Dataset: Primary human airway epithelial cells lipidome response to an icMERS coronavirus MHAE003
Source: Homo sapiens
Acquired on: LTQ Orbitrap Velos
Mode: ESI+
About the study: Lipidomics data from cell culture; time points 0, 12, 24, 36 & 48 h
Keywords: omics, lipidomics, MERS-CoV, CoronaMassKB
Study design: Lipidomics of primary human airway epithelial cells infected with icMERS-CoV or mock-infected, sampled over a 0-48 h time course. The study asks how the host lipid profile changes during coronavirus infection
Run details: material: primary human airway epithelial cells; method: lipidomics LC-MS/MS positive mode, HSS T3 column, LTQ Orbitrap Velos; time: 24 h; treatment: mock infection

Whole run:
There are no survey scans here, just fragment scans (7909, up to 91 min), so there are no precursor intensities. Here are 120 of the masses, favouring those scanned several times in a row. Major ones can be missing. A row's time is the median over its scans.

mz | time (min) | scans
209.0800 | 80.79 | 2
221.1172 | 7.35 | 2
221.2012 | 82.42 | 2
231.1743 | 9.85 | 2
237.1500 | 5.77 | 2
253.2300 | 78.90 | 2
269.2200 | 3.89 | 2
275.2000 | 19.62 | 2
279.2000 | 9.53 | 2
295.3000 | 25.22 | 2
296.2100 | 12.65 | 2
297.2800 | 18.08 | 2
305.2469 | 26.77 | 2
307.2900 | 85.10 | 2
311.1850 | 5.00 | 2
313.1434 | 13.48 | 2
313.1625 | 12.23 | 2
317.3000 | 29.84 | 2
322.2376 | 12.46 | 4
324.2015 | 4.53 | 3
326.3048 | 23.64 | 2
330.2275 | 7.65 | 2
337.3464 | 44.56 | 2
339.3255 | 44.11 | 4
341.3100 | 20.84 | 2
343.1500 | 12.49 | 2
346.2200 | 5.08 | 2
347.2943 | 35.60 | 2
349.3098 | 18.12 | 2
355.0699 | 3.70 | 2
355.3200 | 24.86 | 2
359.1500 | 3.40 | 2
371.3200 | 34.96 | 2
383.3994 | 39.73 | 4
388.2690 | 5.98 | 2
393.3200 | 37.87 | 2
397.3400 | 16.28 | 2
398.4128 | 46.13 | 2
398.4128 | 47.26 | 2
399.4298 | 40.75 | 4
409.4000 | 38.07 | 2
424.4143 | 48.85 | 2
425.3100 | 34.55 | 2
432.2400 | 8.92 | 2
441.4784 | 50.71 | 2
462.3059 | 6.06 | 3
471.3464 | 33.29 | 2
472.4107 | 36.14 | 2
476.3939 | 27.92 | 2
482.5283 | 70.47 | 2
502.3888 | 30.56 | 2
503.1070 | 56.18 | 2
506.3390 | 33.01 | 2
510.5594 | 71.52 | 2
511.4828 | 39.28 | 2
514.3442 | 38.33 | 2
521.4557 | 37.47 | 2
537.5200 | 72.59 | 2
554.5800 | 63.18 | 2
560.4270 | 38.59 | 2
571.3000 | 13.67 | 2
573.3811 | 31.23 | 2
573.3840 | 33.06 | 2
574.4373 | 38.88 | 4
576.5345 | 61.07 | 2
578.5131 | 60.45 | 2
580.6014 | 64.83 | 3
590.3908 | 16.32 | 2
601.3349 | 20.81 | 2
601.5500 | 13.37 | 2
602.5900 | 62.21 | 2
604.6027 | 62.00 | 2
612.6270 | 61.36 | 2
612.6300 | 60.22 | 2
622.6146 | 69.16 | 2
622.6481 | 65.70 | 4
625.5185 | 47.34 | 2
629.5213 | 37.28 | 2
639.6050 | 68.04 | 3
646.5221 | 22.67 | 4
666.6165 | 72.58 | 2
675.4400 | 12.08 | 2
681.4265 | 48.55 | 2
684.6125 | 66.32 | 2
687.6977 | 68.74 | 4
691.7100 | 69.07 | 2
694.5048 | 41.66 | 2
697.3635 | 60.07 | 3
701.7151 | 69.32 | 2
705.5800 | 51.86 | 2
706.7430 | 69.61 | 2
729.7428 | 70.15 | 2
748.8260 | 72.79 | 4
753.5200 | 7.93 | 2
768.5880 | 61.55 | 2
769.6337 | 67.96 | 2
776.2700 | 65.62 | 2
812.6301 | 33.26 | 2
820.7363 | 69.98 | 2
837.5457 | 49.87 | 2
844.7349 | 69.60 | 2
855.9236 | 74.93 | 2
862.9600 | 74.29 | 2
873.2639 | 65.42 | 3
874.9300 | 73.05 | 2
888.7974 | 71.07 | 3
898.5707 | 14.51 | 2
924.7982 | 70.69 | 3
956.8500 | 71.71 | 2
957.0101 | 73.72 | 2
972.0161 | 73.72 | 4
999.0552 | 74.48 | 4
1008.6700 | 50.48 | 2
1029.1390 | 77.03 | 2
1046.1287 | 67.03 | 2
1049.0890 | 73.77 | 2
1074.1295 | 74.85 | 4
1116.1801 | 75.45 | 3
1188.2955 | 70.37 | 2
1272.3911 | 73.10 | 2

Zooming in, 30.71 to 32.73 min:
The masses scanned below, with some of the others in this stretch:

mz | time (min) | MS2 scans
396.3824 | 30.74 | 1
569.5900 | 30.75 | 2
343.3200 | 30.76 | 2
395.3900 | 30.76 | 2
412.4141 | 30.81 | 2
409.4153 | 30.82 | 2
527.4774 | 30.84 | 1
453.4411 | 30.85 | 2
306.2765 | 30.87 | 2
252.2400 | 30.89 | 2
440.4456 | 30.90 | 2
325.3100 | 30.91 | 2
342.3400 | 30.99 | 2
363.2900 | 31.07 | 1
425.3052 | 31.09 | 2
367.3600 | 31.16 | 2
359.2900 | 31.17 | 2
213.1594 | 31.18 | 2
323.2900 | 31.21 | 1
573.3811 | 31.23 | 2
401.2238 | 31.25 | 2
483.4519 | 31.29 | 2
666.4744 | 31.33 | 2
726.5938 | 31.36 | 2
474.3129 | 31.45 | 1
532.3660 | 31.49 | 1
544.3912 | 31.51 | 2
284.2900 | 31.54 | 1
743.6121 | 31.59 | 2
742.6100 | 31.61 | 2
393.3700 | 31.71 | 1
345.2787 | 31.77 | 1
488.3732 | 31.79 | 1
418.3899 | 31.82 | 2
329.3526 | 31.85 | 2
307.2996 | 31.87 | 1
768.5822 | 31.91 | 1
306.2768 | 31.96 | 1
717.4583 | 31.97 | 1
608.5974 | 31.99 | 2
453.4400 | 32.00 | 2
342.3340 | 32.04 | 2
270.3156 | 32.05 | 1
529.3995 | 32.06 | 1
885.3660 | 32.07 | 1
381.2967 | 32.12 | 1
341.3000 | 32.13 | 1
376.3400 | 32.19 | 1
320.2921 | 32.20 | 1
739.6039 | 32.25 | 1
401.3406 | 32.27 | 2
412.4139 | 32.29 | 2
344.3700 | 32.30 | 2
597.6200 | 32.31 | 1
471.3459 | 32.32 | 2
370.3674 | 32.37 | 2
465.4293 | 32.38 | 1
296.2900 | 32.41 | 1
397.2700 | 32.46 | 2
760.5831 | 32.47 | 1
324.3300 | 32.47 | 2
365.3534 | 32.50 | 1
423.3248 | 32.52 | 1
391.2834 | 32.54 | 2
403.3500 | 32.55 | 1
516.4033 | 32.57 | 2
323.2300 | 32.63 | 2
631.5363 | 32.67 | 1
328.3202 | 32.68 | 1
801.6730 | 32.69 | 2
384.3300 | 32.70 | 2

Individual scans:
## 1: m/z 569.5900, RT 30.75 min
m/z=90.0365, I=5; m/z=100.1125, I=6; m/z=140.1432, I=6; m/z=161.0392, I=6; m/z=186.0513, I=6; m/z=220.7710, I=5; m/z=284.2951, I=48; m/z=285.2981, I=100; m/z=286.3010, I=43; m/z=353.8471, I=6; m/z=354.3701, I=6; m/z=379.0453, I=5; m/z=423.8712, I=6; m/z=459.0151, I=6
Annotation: Possibly a dimer of the ion at 285.2981. By mass alone: 140.1432 C9H18N+, 100.1125 C6H14N+. No confident formula. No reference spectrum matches.

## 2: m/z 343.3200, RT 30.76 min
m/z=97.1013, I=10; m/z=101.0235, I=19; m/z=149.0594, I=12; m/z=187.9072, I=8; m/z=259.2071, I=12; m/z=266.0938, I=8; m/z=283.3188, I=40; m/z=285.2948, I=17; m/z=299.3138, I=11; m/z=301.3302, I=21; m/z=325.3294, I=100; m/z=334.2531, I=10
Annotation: Tentative composition C21H43O3+. This scan alone may not settle the call.

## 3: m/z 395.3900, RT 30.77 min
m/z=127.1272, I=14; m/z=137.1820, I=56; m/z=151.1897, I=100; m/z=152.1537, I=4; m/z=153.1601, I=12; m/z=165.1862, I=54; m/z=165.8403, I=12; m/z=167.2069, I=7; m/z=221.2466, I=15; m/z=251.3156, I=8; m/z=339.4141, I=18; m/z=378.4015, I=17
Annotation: The ion is C26H51O2+. This scan alone may not settle the call. Some main peaks are unassigned, so the spectrum may be mixed.

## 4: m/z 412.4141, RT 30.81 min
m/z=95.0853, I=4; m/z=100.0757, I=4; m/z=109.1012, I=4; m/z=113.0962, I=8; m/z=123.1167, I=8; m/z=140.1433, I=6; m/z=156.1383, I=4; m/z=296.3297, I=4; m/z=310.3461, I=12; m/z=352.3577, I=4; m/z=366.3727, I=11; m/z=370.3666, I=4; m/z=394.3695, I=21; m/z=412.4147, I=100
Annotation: Tentative composition C26H54NO2+. This scan alone may not settle the call. Confidence 0.77.
Annotated peaks: 412.4147 C26H54NO2+ precursor; 370.3666 C23H48NO2+; 366.3727 C24H48NO+; 352.3577 C23H46NO+; 310.3461 C21H44N+; 296.3297 C20H42N+; 156.1383 C9H18NO+; 140.1433 C9H18N+; 123.1167 C9H15+; 113.0962 C7H13O+; 109.1012 C8H13+; 100.0757 C5H10NO+; 95.0853 C7H11+

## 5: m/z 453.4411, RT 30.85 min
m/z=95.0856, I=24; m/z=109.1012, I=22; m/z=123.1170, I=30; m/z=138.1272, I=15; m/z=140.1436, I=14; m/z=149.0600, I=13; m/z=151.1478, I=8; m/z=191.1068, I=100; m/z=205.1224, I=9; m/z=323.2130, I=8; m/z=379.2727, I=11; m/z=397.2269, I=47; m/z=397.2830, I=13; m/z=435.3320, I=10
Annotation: By mass alone: 151.1478 C11H19+, 140.1436 C9H18N+, 138.1272 C9H16N+, 123.1170 C9H15+, 109.1012 C8H13+, 95.0856 C7H11+. No confident formula. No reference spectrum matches.

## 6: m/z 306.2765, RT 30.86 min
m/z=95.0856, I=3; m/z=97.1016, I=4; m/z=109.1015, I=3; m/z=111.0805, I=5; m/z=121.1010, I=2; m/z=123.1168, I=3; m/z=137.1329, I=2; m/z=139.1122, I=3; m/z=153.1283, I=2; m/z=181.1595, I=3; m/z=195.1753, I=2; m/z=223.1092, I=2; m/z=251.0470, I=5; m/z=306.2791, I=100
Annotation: Tentative composition C20H36NO+. Confidence 0.69.
Annotated peaks: 306.2791 C20H36NO+ precursor; 195.1753 C13H23O+; 181.1595 C12H21O+; 153.1283 C10H17O+; 139.1122 C9H15O+; 137.1329 C10H17+; 123.1168 C9H15+; 121.1010 C9H13+; 111.0805 C7H11O+; 109.1015 C8H13+; 97.1016 C7H13+; 95.0856 C7H11+

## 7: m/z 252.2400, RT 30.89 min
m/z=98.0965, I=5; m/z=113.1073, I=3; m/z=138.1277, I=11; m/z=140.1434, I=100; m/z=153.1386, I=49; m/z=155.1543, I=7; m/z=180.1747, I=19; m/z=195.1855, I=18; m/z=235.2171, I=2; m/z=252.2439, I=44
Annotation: No confident formula. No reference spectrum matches.

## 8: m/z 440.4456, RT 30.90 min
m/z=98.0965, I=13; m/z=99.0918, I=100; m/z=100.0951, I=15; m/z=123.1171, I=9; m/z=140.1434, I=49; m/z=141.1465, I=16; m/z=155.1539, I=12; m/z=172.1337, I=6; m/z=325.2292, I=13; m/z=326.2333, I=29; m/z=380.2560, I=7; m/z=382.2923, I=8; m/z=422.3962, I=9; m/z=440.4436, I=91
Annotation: Tentative composition C28H58NO2+. This scan alone may not settle the call.

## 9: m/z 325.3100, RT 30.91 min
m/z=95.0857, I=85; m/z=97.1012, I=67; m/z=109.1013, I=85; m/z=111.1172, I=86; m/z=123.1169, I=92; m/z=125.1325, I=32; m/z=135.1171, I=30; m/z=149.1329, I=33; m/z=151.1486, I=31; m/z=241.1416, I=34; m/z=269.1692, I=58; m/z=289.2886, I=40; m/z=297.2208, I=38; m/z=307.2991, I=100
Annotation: Ion C21H41O2+, likely [M+H]+ of C21H40O2; structure open. Confidence 0.90. Likely class: Fatty Acyls.
Annotated peaks: 307.2991 C21H39O+; 289.2886 C21H37+; 151.1486 C11H19+; 149.1329 C11H17+; 135.1171 C10H15+; 125.1325 C9H17+; 123.1169 C9H15+; 111.1172 C8H15+; 109.1013 C8H13+; 97.1012 C7H13+; 95.0857 C7H11+

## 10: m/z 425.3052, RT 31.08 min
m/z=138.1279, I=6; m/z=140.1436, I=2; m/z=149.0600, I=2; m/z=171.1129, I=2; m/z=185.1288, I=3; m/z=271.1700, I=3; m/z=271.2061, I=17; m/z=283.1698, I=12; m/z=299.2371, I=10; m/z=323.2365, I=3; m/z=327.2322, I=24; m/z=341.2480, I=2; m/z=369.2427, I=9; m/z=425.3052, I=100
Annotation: Neutral losses: C4H8 to 369.2427. By mass alone: 140.1436 C9H18N+, 138.1279 C9H16N+. No confident formula. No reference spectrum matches.

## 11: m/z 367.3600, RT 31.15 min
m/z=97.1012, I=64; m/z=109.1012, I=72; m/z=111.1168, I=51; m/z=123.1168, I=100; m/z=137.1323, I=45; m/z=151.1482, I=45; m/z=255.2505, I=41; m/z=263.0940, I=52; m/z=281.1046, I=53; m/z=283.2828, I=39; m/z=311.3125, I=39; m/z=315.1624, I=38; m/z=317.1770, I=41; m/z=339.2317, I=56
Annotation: By mass alone: 151.1482 C11H19+, 137.1323 C10H17+, 123.1168 C9H15+, 111.1168 C8H15+, 109.1012 C8H13+, 97.1012 C7H13+. No confident formula. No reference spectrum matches.

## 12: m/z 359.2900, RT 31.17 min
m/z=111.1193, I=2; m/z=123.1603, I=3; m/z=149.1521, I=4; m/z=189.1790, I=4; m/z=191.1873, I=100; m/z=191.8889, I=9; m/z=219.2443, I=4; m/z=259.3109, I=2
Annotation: Tentative composition C22H40NaO2+. Another ion of the same compound would help confirm this. Some main peaks are unassigned, so the spectrum may be mixed.

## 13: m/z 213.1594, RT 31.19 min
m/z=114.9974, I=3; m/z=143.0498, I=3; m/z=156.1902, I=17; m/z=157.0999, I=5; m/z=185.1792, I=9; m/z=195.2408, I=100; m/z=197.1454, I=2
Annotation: Tentative composition C11H21N2O2+. This scan alone may not settle the call. Some main peaks are unassigned, so the spectrum may be mixed.

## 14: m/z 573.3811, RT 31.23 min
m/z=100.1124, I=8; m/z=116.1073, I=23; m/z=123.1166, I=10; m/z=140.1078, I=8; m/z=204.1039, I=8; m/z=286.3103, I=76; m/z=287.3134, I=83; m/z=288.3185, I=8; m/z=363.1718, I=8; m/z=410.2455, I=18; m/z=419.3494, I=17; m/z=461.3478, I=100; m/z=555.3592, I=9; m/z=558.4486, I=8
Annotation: By mass alone: 140.1078 C8H14NO+, 123.1166 C9H15+, 100.1124 C6H14N+. No confident formula. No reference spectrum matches.

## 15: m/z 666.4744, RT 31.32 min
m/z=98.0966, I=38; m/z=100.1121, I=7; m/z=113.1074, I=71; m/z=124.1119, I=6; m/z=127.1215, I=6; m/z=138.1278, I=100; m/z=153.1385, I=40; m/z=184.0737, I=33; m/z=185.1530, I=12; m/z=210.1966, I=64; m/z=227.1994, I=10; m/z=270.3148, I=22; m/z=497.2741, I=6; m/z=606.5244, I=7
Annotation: By mass alone: 153.1385 C9H17N2+, 138.1278 C9H16N+, 124.1119 C8H14N+, 113.1074 C6H13N2+, 100.1121 C6H14N+, 98.0966 C6H12N+. No confident formula. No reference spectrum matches.

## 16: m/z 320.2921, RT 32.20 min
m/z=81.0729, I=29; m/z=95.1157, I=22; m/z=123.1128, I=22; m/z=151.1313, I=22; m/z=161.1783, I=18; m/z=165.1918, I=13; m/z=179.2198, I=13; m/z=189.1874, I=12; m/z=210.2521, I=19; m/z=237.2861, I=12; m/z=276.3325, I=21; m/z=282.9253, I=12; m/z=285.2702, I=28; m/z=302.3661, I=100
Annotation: Tentative composition C21H38NO+. This scan alone may not settle the call.

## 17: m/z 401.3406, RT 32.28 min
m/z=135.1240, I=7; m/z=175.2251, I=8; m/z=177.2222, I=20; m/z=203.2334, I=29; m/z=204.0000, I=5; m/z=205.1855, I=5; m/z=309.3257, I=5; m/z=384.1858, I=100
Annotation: The ion is C27H45O2+. This scan alone may not settle the call. Some main peaks are unassigned, so the spectrum may be mixed.

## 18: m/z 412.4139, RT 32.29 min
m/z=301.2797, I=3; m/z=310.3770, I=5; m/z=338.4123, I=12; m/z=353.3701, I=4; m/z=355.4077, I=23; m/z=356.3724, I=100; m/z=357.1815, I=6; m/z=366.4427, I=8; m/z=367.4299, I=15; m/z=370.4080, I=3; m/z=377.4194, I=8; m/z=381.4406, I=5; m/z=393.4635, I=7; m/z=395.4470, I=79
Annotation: Tentative composition C26H54NO2+. This scan alone may not settle the call. Some main peaks are unassigned, so the spectrum may be mixed.

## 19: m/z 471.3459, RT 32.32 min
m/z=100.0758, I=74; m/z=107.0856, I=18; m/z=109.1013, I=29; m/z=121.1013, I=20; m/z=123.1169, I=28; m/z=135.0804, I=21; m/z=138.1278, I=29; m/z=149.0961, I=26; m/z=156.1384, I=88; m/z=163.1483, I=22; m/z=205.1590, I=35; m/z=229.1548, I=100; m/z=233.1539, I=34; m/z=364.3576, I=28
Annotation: Ion C30H47O4+, likely [M+H]+ of C30H46O4; structure open.

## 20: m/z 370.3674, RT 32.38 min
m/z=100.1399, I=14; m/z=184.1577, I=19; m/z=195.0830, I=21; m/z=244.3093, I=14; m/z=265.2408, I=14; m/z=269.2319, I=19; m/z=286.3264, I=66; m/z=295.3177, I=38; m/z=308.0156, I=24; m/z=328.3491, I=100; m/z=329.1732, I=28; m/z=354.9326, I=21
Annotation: Tentative composition C23H48NO2+. Some main peaks are unassigned, so the spectrum may be mixed.

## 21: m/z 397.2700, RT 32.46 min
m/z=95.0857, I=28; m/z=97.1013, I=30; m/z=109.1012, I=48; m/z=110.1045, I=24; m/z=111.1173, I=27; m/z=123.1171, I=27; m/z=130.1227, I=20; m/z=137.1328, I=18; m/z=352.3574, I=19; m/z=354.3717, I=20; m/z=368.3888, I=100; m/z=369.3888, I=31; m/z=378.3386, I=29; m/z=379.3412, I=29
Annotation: By mass alone: 137.1328 C10H17+, 123.1171 C9H15+, 111.1173 C8H15+, 109.1012 C8H13+, 97.1013 C7H13+, 95.0857 C7H11+. No confident formula. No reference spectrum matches.

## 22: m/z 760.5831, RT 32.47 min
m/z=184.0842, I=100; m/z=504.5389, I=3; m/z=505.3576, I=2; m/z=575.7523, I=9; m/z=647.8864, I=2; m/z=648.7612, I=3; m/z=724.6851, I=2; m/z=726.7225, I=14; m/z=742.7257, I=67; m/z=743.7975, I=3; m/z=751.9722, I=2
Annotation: The ion is C42H83NO8P+. This scan alone may not settle the call.

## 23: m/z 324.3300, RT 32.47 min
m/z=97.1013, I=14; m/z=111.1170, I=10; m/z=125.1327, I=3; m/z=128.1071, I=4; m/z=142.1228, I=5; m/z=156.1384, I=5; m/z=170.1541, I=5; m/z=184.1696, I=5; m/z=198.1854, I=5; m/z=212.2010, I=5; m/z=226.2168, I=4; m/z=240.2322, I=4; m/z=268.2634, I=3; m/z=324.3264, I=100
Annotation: By mass alone: 111.1170 C8H15+, 97.1013 C7H13+. No confident formula. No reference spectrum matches.

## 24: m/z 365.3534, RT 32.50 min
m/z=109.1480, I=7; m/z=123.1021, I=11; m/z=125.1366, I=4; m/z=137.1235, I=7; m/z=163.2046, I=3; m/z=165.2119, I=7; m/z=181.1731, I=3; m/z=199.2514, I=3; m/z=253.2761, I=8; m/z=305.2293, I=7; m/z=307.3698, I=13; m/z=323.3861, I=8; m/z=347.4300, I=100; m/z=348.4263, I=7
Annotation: Tentative composition C23H45N2O+. Another ion of the same compound would help confirm this. Some main peaks are unassigned, so the spectrum may be mixed.

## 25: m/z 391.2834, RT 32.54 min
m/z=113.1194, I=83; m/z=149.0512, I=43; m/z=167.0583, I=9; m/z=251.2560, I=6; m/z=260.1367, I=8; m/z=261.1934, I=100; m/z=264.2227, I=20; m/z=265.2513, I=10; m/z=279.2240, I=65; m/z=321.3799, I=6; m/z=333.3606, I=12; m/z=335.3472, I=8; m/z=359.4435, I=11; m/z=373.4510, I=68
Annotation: The ion is C24H39O4+. This scan alone may not settle the call. Some main peaks are unassigned, so the spectrum may be mixed.

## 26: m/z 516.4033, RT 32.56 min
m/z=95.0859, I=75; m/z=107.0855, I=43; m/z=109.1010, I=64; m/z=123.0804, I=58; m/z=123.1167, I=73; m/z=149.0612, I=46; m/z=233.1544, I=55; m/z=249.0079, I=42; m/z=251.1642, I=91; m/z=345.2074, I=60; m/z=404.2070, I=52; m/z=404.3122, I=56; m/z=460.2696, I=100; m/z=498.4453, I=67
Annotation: Tentative composition C32H54NO4+.

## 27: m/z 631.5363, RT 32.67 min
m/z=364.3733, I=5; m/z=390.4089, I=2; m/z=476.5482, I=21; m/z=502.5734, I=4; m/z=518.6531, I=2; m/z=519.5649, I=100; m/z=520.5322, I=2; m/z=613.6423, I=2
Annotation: Reads as inorganic or metal-containing ion. This scan alone may not settle the call. Confidence 0.74.

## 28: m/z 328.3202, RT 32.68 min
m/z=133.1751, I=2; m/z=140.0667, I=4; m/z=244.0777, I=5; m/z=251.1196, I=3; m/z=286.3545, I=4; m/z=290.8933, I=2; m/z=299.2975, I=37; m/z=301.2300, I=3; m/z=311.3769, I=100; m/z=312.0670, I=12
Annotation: The ion is C20H42NO2+. Some main peaks are unassigned, so the spectrum may be mixed.

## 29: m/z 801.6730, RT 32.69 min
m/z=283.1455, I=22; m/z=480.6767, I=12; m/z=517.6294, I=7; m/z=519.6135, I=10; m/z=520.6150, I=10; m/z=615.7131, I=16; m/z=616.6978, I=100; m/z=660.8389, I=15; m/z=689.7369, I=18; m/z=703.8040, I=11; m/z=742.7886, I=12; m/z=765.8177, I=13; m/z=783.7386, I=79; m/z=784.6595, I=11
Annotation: Tentative composition C54H89O4+. Another ion of the same compound would help confirm this. Some main peaks are unassigned, so the spectrum may be mixed.

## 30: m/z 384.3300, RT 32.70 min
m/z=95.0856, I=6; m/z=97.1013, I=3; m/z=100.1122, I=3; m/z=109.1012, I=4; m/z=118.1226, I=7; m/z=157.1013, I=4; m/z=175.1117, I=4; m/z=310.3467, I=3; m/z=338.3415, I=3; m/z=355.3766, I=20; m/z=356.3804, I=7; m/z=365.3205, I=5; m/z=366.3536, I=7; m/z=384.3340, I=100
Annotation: By mass alone: 157.1013 C12H13+, 118.1226 C6H16NO+, 109.1012 C8H13+, 100.1122 C6H14N+, 97.1013 C7H13+, 95.0856 C7H11+. No confident formula. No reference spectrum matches.

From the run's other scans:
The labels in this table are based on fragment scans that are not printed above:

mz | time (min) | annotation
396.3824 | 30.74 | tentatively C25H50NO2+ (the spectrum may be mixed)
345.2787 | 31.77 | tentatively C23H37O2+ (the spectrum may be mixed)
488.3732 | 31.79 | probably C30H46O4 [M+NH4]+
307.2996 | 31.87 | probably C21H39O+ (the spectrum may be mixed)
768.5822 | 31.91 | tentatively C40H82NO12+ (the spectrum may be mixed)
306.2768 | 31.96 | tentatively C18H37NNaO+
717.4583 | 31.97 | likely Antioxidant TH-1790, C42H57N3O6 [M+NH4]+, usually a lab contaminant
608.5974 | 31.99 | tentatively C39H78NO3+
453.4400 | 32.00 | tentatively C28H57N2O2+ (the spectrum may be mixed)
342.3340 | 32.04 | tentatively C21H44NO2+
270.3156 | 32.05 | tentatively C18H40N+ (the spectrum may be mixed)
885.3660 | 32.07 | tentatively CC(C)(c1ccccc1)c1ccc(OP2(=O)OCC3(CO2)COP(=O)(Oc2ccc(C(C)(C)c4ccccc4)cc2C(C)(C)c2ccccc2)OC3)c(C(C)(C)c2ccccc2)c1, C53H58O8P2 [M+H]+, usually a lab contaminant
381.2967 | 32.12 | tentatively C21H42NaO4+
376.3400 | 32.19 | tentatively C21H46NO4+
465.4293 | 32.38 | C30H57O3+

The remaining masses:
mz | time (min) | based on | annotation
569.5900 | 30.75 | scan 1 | not assigned
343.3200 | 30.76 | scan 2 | tentatively C21H43O3+
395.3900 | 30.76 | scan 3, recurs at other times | probably C26H51O2+ (the spectrum may be mixed) (perhaps background, or a peak's tail)
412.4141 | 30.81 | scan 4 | tentatively C26H54NO2+
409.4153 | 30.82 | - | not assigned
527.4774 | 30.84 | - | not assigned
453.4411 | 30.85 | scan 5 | not assigned
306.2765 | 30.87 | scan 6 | tentatively C20H36NO+
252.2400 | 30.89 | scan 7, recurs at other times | not assigned (perhaps background, or a peak's tail)
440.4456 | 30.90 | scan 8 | tentatively C28H58NO2+
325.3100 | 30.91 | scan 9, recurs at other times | probably C21H40O2 [M+H]+ (perhaps background, or a peak's tail)
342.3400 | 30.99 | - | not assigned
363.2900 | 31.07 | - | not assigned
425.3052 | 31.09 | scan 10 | not assigned
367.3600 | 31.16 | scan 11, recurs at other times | not assigned (perhaps background, or a peak's tail)
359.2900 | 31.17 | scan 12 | tentatively C22H40NaO2+ (the spectrum may be mixed)
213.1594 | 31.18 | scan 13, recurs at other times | tentatively C11H21N2O2+ (the spectrum may be mixed) (perhaps background, or a peak's tail)
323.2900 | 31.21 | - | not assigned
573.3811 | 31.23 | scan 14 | not assigned
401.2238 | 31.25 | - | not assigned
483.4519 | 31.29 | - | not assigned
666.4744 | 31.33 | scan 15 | not assigned
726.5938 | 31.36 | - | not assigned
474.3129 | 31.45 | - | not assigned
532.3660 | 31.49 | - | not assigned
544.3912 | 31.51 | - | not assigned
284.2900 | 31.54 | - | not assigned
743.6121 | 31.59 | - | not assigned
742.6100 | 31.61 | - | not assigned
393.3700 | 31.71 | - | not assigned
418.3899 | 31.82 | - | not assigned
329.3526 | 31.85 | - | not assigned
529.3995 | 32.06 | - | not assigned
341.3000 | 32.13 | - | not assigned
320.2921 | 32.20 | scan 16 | tentatively C21H38NO+
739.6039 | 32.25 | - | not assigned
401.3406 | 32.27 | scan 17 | probably C27H45O2+ (the spectrum may be mixed)
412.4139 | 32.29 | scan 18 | tentatively C26H54NO2+ (the spectrum may be mixed)
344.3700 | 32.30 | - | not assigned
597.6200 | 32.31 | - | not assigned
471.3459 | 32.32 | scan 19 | probably C30H46O4 [M+H]+
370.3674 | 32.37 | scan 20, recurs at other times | tentatively C23H48NO2+ (the spectrum may be mixed) (perhaps background, or a peak's tail)
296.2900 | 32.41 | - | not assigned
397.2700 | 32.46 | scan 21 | not assigned
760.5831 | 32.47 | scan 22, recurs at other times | probably C42H83NO8P+ (perhaps background, or a peak's tail)
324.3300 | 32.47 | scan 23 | not assigned
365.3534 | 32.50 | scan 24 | tentatively C23H45N2O+ (the spectrum may be mixed)
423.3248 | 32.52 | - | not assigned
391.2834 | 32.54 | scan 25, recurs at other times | probably C24H39O4+ (the spectrum may be mixed) (perhaps background, or a peak's tail)
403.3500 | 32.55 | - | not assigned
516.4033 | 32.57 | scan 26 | tentatively C32H54NO4+
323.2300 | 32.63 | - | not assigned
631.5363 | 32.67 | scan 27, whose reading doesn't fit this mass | not assigned
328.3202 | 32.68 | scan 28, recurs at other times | probably C20H42NO2+ (the spectrum may be mixed) (perhaps background, or a peak's tail)
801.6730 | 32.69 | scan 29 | tentatively C54H89O4+ (the spectrum may be mixed)
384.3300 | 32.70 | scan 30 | not assigned